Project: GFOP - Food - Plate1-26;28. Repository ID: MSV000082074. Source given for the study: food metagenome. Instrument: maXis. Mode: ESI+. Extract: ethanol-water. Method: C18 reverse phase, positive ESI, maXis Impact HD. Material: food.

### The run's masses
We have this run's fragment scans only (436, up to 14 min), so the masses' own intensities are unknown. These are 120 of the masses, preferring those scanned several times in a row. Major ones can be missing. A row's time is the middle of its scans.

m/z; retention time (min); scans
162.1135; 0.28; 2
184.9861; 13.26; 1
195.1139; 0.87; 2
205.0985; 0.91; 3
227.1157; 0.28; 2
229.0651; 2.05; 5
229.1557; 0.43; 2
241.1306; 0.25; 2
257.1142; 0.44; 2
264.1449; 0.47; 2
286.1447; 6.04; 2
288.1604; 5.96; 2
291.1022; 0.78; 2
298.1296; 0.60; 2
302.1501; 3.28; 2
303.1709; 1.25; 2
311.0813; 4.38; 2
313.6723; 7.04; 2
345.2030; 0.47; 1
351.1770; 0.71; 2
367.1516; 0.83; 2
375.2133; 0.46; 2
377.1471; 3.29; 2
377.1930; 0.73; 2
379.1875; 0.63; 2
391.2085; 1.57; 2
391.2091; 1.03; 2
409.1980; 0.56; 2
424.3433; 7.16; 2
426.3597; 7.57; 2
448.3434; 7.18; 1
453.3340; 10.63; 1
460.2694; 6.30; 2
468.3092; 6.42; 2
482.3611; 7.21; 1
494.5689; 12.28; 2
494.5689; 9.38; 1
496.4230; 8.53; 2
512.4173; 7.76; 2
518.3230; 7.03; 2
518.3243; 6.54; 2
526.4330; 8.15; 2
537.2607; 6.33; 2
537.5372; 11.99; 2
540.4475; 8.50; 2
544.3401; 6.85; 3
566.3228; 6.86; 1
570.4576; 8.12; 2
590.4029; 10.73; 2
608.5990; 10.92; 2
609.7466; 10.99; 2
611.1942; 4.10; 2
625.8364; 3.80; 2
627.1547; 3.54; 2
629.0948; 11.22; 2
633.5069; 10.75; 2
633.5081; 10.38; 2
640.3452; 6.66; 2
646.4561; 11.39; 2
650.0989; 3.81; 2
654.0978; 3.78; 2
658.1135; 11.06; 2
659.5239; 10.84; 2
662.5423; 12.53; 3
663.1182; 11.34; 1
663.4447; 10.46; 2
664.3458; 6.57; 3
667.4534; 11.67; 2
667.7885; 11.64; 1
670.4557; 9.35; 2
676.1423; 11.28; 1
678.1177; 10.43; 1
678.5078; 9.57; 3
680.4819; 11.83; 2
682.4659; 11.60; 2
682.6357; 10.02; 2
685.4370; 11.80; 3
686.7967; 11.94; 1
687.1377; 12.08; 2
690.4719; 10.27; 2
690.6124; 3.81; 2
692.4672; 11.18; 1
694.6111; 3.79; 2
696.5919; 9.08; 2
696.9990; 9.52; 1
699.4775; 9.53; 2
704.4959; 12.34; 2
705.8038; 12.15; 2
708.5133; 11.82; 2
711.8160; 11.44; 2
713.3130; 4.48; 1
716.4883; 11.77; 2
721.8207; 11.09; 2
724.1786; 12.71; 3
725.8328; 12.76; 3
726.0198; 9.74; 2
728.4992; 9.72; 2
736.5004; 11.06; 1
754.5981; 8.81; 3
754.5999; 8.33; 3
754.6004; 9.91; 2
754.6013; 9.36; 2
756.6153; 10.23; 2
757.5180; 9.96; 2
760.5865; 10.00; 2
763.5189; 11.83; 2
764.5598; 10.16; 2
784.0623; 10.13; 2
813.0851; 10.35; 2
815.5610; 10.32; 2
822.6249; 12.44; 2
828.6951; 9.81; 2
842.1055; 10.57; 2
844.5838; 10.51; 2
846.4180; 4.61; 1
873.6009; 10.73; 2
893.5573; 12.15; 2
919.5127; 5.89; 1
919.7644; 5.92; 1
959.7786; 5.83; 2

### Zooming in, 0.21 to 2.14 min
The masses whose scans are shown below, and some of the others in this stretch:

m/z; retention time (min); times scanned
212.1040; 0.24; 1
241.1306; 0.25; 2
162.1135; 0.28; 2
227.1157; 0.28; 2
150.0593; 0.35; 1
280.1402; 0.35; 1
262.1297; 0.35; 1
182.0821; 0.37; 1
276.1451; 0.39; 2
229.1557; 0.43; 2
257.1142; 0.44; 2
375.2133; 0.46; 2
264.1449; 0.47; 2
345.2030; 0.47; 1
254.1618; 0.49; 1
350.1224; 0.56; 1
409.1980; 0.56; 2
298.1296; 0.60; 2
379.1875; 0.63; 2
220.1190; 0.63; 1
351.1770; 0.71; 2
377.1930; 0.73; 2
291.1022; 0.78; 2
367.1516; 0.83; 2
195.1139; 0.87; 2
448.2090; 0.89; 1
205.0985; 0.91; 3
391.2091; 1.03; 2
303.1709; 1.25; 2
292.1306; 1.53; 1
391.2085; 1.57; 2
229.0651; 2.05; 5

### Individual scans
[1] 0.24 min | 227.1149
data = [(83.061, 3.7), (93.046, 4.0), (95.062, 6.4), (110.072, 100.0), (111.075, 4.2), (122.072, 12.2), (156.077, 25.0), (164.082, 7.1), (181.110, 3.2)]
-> Level 2: Carnosine | C9H14N4O3 | [M+H]+ | NCCC(O)=NC(Cc1cnc[nH]1)C(=O)O. Class: Peptidomimetics.
Peak assignments:
181.110 C8H13N4O+ loss of CH2O2
164.082 C8H10N3O+ loss of CH5NO2
156.077 C6H10N3O2+ loss of C3H5NO
122.072 C6H8N3+
110.072 C5H8N3+ histidine immonium
95.062 C5H7N2+
93.046 C5H5N2+
83.061 C4H7N2+ from *Cc1cnc[nH]1

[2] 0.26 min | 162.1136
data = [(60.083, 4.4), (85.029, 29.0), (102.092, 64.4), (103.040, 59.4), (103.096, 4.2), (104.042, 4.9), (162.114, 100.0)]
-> Ion formula C7H16NO3+; adduct and structure open.
Peak assignments:
162.114 precursor
103.040 C4H7O3+ loss of C3H9N
102.092 C5H12NO+ loss of C2H4O2
85.029 C4H5O2+

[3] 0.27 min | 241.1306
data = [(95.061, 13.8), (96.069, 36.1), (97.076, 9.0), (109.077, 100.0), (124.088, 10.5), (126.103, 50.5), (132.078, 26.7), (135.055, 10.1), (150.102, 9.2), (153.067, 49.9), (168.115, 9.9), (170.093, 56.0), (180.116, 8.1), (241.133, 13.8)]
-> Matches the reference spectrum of Anserine. Formula C10H16N4O3, ion [M+H]+, structure Cn1cncc1CC(NC(=O)CCN)C(=O)O. (Peptidomimetics).
Peak assignments:
241.133 precursor
170.093 C7H12N3O2+ from *NC(Cc1cncn1C)C(=O)O
168.115 C8H14N3O+ loss of C2H3NO2
153.067 C7H9N2O2+ from *C(Cc1cncn1C)C(=O)O
135.055 C7H7N2O+
126.103 C6H12N3+
124.088 C6H10N3+
109.077 C6H9N2+
97.076 C5H9N2+ from *Cc1cncn1C
95.061 C5H7N2+ from *Cc1cncn1C

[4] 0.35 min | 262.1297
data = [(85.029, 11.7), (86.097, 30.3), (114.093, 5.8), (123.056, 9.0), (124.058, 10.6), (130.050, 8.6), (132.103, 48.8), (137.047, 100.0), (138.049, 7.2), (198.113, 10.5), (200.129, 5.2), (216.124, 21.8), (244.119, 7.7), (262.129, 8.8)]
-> Ion formula C11H20NO6+; adduct and structure open. Likely class: Carboxylic acids and derivatives. This scan alone may not settle the call.
Peak assignments:
244.119 C11H18NO5+ loss of H2O
216.124 C10H18NO4+ loss of CH2O2
200.129 C10H18NO3+ loss of CH2O3
198.113 C10H16NO3+ loss of CH2O2 + H2O
132.103 C6H14NO2+
130.050 C5H8NO3+
114.093 C6H12NO+
86.097 C5H12N+
85.029 C4H5O2+

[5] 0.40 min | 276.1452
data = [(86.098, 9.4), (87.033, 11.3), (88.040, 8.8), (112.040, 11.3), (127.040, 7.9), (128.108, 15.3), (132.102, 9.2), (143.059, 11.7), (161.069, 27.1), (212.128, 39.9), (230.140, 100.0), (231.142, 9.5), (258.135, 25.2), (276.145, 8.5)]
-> Ion formula C12H22NO6+; adduct and structure open. Likely class: Carboxylic acids and derivatives.
Peak assignments:
276.145 precursor
258.135 C12H20NO5+ loss of H2O
230.140 C11H20NO4+ loss of CH2O2
212.128 C11H18NO3+ loss of CH2O2 + H2O
132.102 C6H14NO2+
128.108 C7H14NO+
127.040 C6H7O3+
112.040 C5H6NO2+
88.040 C3H6NO2+
86.098 C5H12N+

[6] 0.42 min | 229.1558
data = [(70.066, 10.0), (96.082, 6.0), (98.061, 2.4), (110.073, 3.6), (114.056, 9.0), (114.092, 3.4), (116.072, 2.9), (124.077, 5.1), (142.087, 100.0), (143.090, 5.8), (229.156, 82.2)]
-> [M]+ of C11H21N2O3; best candidate, uncertain: Tmap, CC(C(=O)N1CCCC1C(=O)[O-])[N+](C)(C)C.
Chance of each structure:
Tmap, CC(C(=O)N1CCCC1C(=O)[O-])[N+](C)(C)C as [M]+ (69%)
C[N+](C)(C)CCC(=O)N1CCCC1C(=O)O as [M]+ (in silico) (3%)
not listed (28%)
Peak assignments:
229.156 precursor
142.087 C7H12NO2+ loss of C4H9NO
124.077 C7H10NO+
114.056 C5H8NO2+
96.082 C6H10N+
70.066 C4H8N+

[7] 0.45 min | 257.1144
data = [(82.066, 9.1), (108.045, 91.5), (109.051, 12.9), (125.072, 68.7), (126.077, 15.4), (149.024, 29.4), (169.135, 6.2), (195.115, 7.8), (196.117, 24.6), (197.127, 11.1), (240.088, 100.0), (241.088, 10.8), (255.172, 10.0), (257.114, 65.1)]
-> Ion formula C11H17N2O5+; adduct and structure open.
Peak assignments:
257.114 precursor
240.088 C11H14NO5+ loss of NH3
195.115 C10H15N2O2+ loss of CH2O3
169.135 C9H17N2O+ loss of C2O4
149.024 C8H5O3+
125.072 C6H9N2O+
108.045 C6H6NO+
82.066 C5H8N+

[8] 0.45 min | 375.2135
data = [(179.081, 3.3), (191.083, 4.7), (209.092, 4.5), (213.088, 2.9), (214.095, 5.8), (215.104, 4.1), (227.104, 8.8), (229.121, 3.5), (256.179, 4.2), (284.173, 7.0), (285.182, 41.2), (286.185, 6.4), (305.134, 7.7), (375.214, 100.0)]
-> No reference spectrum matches. Candidate ion formulas, none certain: C17H31N2O7+ 0.65. Top candidate: [M+H]+ of C17H30N2O7. Under C17H31N2O7+: fragment formulas: 305.134 C12H21N2O7+, 285.182 C14H25N2O4+, 284.173 C11H26NO7+, 227.104 C10H15N2O4+, 215.104 C9H15N2O4+, 213.088 C9H13N2O4+, 191.083 C10H11N2O2+.

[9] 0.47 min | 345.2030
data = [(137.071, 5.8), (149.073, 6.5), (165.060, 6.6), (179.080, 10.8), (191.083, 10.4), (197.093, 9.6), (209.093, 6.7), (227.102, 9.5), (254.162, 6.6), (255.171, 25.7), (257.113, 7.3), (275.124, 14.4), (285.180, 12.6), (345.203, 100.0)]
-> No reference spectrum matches. No confident formula.

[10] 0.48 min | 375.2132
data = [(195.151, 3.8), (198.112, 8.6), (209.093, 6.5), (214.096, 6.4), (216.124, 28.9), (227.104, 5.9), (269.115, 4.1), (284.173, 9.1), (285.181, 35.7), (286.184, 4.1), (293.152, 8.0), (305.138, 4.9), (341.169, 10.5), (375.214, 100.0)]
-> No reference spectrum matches. No confident formula. Mass differences fit C6H12O6 to 195.151.

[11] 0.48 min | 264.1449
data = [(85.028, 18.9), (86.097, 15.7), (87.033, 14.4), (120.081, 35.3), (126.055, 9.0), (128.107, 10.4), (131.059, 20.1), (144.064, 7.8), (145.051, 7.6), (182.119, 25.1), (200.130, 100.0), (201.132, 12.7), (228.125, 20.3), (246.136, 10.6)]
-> C11H22NO6+; most likely C11H21NO6 as [M+H]+. No structure assigned. Likely class: Carboxylic acids and derivatives.
Chance of each structure for C11H21NO6 [M+H]+:
CC(C)CC(NCC(=O)C(O)C(O)CO)C(=O)O (19%)
CC(C)CC(NCC1(O)OCC(O)C1O)C(=O)O (in silico) (16%)
not listed (65%)
Peak assignments:
246.136 C11H20NO5+ loss of H2O
228.125 C11H18NO4+ loss of 2 H2O
200.130 C10H18NO3+ loss of CH2O2 + H2O
182.119 C10H16NO2+
145.051 C6H9O4+
128.107 C7H14NO+
126.055 C6H8NO2+
120.081 C8H10N+
86.097 C5H12N+
85.028 C4H5O2+

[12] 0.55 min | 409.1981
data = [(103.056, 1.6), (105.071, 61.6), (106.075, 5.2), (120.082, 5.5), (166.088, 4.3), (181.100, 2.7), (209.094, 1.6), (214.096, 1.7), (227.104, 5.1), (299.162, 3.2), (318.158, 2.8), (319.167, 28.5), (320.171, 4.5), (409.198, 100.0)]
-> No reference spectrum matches. Candidate ion formulas, none certain: C20H29N2O7+ 0.70. Top candidate: [M+H]+ of C20H28N2O7. Under C20H29N2O7+: assigned product ions: 319.167 C17H23N2O4+, 318.158 C14H24NO7+, 299.162 C14H23N2O5+, 227.104 C10H15N2O4+, 166.088 C9H12NO2+, 120.082 C8H10N+, 105.071 C8H9+.

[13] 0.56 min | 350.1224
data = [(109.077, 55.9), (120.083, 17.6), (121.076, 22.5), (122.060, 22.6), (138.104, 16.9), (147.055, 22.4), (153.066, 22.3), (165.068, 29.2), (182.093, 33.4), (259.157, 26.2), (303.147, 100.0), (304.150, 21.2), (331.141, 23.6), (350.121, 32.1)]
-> Ion formula C15H21NNaO7+; adduct and structure open. This scan alone may not settle the call. Much of the strong signal is not assigned to this ion.

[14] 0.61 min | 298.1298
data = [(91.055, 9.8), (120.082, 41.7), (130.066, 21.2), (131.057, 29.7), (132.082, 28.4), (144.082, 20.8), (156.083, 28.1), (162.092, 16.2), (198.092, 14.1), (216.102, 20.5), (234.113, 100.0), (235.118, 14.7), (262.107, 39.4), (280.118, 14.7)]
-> C14H20NO6+; most likely C14H19NO6 as [M+H]+. No structure assigned. Likely class: Carboxylic acids and derivatives.
Chance of each structure for C14H19NO6 [M+H]+:
O=C(O)C(Cc1ccccc1)NCC1(O)OCC(O)C1O (28%)
O=CC(NC(Cc1ccccc1)C(=O)O)C(O)C(O)CO (in silico) (5%)
O=C(O)C(Cc1ccccc1)N=CC(O)C(O)C(O)CO (in silico) (3%)
not listed (64%)
Peak assignments:
280.118 C14H18NO5+ loss of H2O
262.107 C14H16NO4+ loss of 2 H2O
234.113 C13H16NO3+ loss of CH2O2 + H2O
198.092 C13H12NO+
162.092 C10H12NO+
144.082 C10H10N+
132.082 C9H10N+
130.066 C9H8N+
120.082 C8H10N+
91.055 C7H7+

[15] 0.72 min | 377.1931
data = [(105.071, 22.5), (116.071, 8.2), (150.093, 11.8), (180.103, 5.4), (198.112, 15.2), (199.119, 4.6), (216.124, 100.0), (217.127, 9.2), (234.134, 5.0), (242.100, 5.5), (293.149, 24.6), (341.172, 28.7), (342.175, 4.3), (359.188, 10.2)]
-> C16H29N2O8+; most likely C16H28N2O8 as [M+H]+. No structure assigned. Likely class: Carboxylic acids and derivatives.
Chance of each structure for C16H28N2O8 [M+H]+:
CC(C)C(NCC(=O)C(O)C(O)C(O)CO)C(=O)N1CCCC1C(=O)O (in silico) (14%)
not listed (86%)
Peak assignments:
341.172 C16H25N2O6+ loss of 2 H2O
234.134 C10H20NO5+
216.124 C10H18NO4+
180.103 C10H14NO2+
116.071 C5H10NO2+
105.071 C8H9+

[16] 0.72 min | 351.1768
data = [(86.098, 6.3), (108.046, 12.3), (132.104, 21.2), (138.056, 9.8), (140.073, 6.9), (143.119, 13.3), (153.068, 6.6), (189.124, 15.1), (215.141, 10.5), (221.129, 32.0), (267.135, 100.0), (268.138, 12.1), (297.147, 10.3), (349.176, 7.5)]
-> C14H27N2O8+; most likely C14H26N2O8 as [M+H]+. No structure assigned. Likely class: Carboxylic acids and derivatives.
Peak assignments:
297.147 C14H21N2O5+ loss of 3 H2O
267.135 C13H19N2O4+
221.129 C12H17N2O2+
215.141 C10H19N2O3+
189.124 C8H17N2O3+
143.119 C7H15N2O+
138.056 C7H8NO2+
86.098 C5H12N+

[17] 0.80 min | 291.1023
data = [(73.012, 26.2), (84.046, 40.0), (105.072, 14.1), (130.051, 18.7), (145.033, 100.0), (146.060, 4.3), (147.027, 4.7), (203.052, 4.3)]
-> [M+H]+ of C11H18N2O5S, probably Glutamyl-S-allylcysteine, C=CCSCC(NC(=O)CCC(N)C(=O)O)C(=O)O. Likely class: Carboxylic acids and derivatives.
Chance of each structure for C11H18N2O5S [M+H]+:
Glutamyl-S-allylcysteine, C=CCSCC(NC(=O)CCC(N)C(=O)O)C(=O)O (82%)
not listed (18%)
Peak assignments:
147.027 C9H7S+
146.060 C9H8NO+
145.033 C6H9O2S+ from *C(CSCC=C)C(=O)O
130.051 C5H8NO3+ from *C(=O)CCC(N)C(=O)O
105.072 C8H9+
84.046 C4H6NO+
73.012 C3H5S+

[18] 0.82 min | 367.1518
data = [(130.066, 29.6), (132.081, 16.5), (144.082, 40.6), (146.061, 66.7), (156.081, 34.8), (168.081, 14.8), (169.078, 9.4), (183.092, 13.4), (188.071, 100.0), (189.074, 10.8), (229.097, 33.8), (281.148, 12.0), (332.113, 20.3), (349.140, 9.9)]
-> Tentative: 1-beta-D-Glucopyranosyl-L-tryptophan (C17H22N2O7, [M+H]+), NC(Cc1cn(C2OC(CO)C(O)C(O)C2O)c2ccccc12)C(=O)O, or a close isomer. Class: Nucleosides, nucleotides, and analogues / Nucleoside and nucleotide analogues.
Peak assignments:
332.113 C17H18NO6+ loss of H2O + NH3
229.097 C10H15NO5+•
188.071 C11H10NO2+
183.092 C12H11N2+
169.078 C11H9N2+
168.081 C12H10N+
156.081 C11H10N+
146.061 C9H8NO+
144.082 C10H10N+
132.081 C9H10N+
130.066 C9H8N+

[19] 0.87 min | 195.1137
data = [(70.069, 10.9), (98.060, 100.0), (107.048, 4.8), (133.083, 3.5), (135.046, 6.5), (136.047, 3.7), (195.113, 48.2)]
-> Ion formula C10H15N2O2+; adduct and structure open.
Peak assignments:
195.113 precursor
135.046 C8H7O2+ loss of C2H8N2
98.060 C5H8NO+ loss of C5H7NO

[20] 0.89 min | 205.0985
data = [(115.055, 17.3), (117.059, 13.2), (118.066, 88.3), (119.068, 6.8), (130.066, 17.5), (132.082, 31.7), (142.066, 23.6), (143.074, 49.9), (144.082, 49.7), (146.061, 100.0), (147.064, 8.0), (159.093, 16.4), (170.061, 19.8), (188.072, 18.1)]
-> Tryptophan, C11H12N2O2, [M+H]+, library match (level 2). SMILES O=C(O)C(N)Cc1c[nH]c2ccccc12. Compound class: Indoles and derivatives.
Peak assignments:
188.072 C11H10NO2+ loss of NH3
170.061 C11H8NO+ loss of H2O + NH3
159.093 C10H11N2+ tryptophan immonium
146.061 C9H8NO+ loss of C2H5NO
144.082 C10H10N+ loss of CH3NO2
143.074 C10H9N+•
142.066 C10H8N+ loss of CH5NO2
132.082 C9H10N+ from *Cc1c[nH]c2ccccc12
130.066 C9H8N+ indolylmethyl (quinolinium)
118.066 C8H8N+ from *c1c[nH]c2ccccc12
115.055 C9H7+ loss of C2H6N2O2

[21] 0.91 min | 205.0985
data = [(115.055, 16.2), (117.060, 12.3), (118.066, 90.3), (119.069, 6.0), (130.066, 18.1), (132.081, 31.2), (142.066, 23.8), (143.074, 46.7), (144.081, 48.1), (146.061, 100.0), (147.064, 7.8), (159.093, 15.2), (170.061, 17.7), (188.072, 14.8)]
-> Putatively Tryptophan (C11H12N2O2, [M+H]+): NC(Cc1c[nH]c2ccccc12)C(=O)O.
Peak assignments:
188.072 C11H10NO2+ loss of NH3
170.061 C11H8NO+ loss of H2O + NH3
159.093 C10H11N2+ tryptophan immonium
146.061 C9H8NO+ loss of C2H5NO
144.081 C10H10N+ loss of CH3NO2
143.074 C10H9N+•
142.066 C10H8N+ loss of CH5NO2
132.081 C9H10N+ from *Cc1c[nH]c2ccccc12
130.066 C9H8N+ indolylmethyl (quinolinium)
118.066 C8H8N+ from *c1c[nH]c2ccccc12
115.055 C9H7+ loss of C2H6N2O2

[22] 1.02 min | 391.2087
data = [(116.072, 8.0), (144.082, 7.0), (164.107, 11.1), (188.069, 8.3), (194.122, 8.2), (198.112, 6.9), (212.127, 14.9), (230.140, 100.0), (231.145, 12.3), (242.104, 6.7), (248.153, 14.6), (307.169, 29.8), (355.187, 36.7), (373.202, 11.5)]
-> C17H31N2O8+; most likely C17H30N2O8 as [M+H]+. No structure assigned. Likely class: Carboxylic acids and derivatives.
Chance of each structure for C17H30N2O8 [M+H]+:
CC(C)CC(NCC(=O)C(O)C(O)C(O)CO)C(=O)N1CCCC1C(=O)O (in silico) (17%)
CCC(C)C(NCC(=O)C(O)C(O)C(O)CO)C(=O)N1CCCC1C(=O)O (in silico) (3%)
not listed (80%)
Peak assignments:
373.202 C17H29N2O7+ loss of H2O
355.187 C17H27N2O6+ loss of 2 H2O
307.169 C16H23N2O4+
248.153 C14H20N2O2+•
242.104 C11H16NO5+
230.140 C11H20NO4+
198.112 C10H16NO3+
164.107 C10H14NO+
144.082 C10H10N+
116.072 C5H10NO2+

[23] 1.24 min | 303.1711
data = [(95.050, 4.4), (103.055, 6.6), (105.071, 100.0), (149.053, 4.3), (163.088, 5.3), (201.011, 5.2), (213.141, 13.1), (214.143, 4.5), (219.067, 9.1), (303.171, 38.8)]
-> Ion formula probably C17H23N2O3+.
Peak assignments:
303.171 precursor
213.141 C14H17N2+ loss of C3H6O3
163.088 C9H11N2O+
105.071 C8H9+
103.055 C8H7+
95.050 C6H7O+

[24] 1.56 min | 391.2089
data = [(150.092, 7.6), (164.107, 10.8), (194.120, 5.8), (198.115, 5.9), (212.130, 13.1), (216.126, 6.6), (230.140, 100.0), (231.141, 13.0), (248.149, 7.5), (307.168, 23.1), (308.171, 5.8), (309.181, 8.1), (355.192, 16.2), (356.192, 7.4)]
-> C17H31N2O8+; most likely C17H30N2O8 as [M+H]+. No structure assigned. Likely class: Carboxylic acids and derivatives.
Chance of each structure for C17H30N2O8 [M+H]+:
CC(C)CC(NCC(=O)C(O)C(O)C(O)CO)C(=O)N1CCCC1C(=O)O (in silico) (17%)
CCC(C)C(NCC(=O)C(O)C(O)C(O)CO)C(=O)N1CCCC1C(=O)O (in silico) (3%)
not listed (80%)
Peak assignments:
309.181 C16H25N2O4+
307.168 C16H23N2O4+
230.140 C11H20NO4+
212.130 C11H18NO3+
194.120 C11H16NO2+
164.107 C10H14NO+
150.092 C9H12NO+

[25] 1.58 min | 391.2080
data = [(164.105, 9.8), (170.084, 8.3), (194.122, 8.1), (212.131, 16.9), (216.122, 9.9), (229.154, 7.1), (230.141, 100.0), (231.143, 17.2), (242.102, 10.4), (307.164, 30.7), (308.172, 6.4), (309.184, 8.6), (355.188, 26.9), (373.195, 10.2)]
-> C17H31N2O8+; most likely C17H30N2O8 as [M+H]+. No structure assigned.
Chance of each structure for C17H30N2O8 [M+H]+:
CC(C)CC(NCC(=O)C(O)C(O)C(O)CO)C(=O)N1CCCC1C(=O)O (in silico) (17%)
CCC(C)C(NCC(=O)C(O)C(O)C(O)CO)C(=O)N1CCCC1C(=O)O (in silico) (3%)
not listed (80%)
Peak assignments:
355.188 C17H27N2O6+ loss of 2 H2O
309.184 C16H25N2O4+
308.172 C13H26NO7+ loss of C4H5NO
230.141 C11H20NO4+
212.131 C14H16N2+•

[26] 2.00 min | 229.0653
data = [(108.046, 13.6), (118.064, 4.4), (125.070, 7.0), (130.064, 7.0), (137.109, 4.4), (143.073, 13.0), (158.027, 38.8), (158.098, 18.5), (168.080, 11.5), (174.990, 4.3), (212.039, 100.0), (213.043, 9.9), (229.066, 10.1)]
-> Ion formula probably C9H13N2O3S+. This spectrum alone may not be enough to confirm it.
Peak assignments:
229.066 precursor
212.039 C9H10NO3S+ loss of NH3
168.080 C9H12O3+•
158.027 C6H8NO2S+ loss of C3H5NO
137.109 C8H13N2+ loss of CO3S

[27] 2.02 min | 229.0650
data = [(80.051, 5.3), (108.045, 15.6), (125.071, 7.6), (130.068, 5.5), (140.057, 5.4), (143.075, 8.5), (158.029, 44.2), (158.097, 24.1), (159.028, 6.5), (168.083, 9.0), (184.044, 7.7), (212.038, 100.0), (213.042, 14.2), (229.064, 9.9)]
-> C9H13N2O3S+; most likely C9H12N2O3S as [M+H]+. No structure assigned.
Peak assignments:
229.064 precursor
212.038 C9H10NO3S+ loss of NH3
184.044 C8H10NO2S+ loss of CH3NO
158.029 C6H8NO2S+ loss of C3H5NO
125.071 C6H9N2O+
108.045 C6H6NO+
80.051 C5H6N+

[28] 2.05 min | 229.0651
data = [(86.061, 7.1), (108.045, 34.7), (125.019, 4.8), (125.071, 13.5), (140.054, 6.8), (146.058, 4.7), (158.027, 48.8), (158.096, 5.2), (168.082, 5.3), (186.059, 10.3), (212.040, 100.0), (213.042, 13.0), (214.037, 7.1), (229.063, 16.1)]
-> C9H13N2O3S+; most likely C9H12N2O3S as [M+H]+. No structure assigned.
Peak assignments:
229.063 precursor
212.040 C9H10NO3S+ loss of NH3
186.059 C8H12NO2S+ loss of HNCO
158.027 C6H8NO2S+ loss of C3H5NO
140.054 C7H10NS+ loss of C2H3NO3
125.071 C6H9N2O+
108.045 C6H6NO+
86.061 C4H8NO+

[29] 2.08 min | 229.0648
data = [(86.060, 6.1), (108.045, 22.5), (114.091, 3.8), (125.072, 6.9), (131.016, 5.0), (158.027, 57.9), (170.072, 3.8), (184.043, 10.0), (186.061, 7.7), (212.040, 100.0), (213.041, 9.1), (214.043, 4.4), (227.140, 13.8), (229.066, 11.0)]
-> C9H13N2O3S+; most likely C9H12N2O3S as [M+H]+. No structure assigned.
Peak assignments:
229.066 precursor
212.040 C9H10NO3S+ loss of NH3
184.043 C8H10NO2S+ loss of CH3NO
158.027 C6H8NO2S+ loss of C3H5NO
125.072 C6H9N2O+
108.045 C6H6NO+
86.060 C4H8NO+

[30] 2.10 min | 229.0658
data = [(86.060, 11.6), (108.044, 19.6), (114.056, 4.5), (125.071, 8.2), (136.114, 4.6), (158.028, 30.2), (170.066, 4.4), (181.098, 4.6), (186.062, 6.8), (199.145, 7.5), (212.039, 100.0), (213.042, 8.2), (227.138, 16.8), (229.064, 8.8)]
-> C9H13N2O3S+; most likely C9H12N2O3S as [M+H]+. No structure assigned.
Peak assignments:
229.064 precursor
212.039 C9H10NO3S+ loss of NH3
181.098 C9H13N2O2+ loss of OS
158.028 C6H8NO2S+ loss of C3H5NO
125.071 C6H9N2O+
114.056 C5H8NO2+
108.044 C6H6NO+
86.060 C4H8NO+

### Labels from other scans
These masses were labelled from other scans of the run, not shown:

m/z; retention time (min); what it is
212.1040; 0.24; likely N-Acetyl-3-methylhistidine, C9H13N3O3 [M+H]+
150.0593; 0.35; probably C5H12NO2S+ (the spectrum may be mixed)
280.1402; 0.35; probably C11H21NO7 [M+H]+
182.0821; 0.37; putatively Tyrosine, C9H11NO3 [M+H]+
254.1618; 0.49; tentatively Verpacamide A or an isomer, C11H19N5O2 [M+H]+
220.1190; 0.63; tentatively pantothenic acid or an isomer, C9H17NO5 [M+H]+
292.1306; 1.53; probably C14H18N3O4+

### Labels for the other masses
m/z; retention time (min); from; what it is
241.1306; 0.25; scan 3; putatively Anserine, C10H16N4O3 [M+H]+
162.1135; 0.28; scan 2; C7H16NO3+
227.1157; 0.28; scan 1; putatively Carnosine, C9H14N4O3 [M+H]+
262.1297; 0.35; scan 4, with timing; probably [M+H-H2O]+ of the molecule that gives 280.1402 (C11H21NO7)
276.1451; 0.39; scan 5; C12H22NO6+
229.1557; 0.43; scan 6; tentatively Tmap, C11H21N2O3 [M]+
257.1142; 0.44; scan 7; C11H17N2O5+
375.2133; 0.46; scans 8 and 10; not assigned
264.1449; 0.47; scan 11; probably C11H21NO6 [M+H]+
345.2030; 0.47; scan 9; not assigned
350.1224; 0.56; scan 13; probably C15H21NNaO7+ (the spectrum may be mixed)
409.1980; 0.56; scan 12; not assigned
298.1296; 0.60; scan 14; probably C14H19NO6 [M+H]+
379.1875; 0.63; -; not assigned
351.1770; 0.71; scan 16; probably C14H26N2O8 [M+H]+
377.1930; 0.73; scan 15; probably C16H28N2O8 [M+H]+
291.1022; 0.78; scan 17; likely Glutamyl-S-allylcysteine, C11H18N2O5S [M+H]+
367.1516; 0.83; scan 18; tentatively 1-beta-D-Glucopyranosyl-L-tryptophan or an isomer, C17H22N2O7 [M+H]+
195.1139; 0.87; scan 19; C10H15N2O2+
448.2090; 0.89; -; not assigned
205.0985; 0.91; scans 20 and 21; putatively Tryptophan, C11H12N2O2 [M+H]+
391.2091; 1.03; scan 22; probably C17H30N2O8 [M+H]+
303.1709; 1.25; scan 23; tentatively C17H23N2O3+
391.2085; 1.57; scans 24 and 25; probably C17H30N2O8 [M+H]+
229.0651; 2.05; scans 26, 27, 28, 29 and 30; probably C9H12N2O3S [M+H]+

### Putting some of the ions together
- At 0.35 min, 2 masses probably come from one molecule, C11H21NO7: 280.1402 [M+H]+ and 262.1297 [M+H-H2O]+.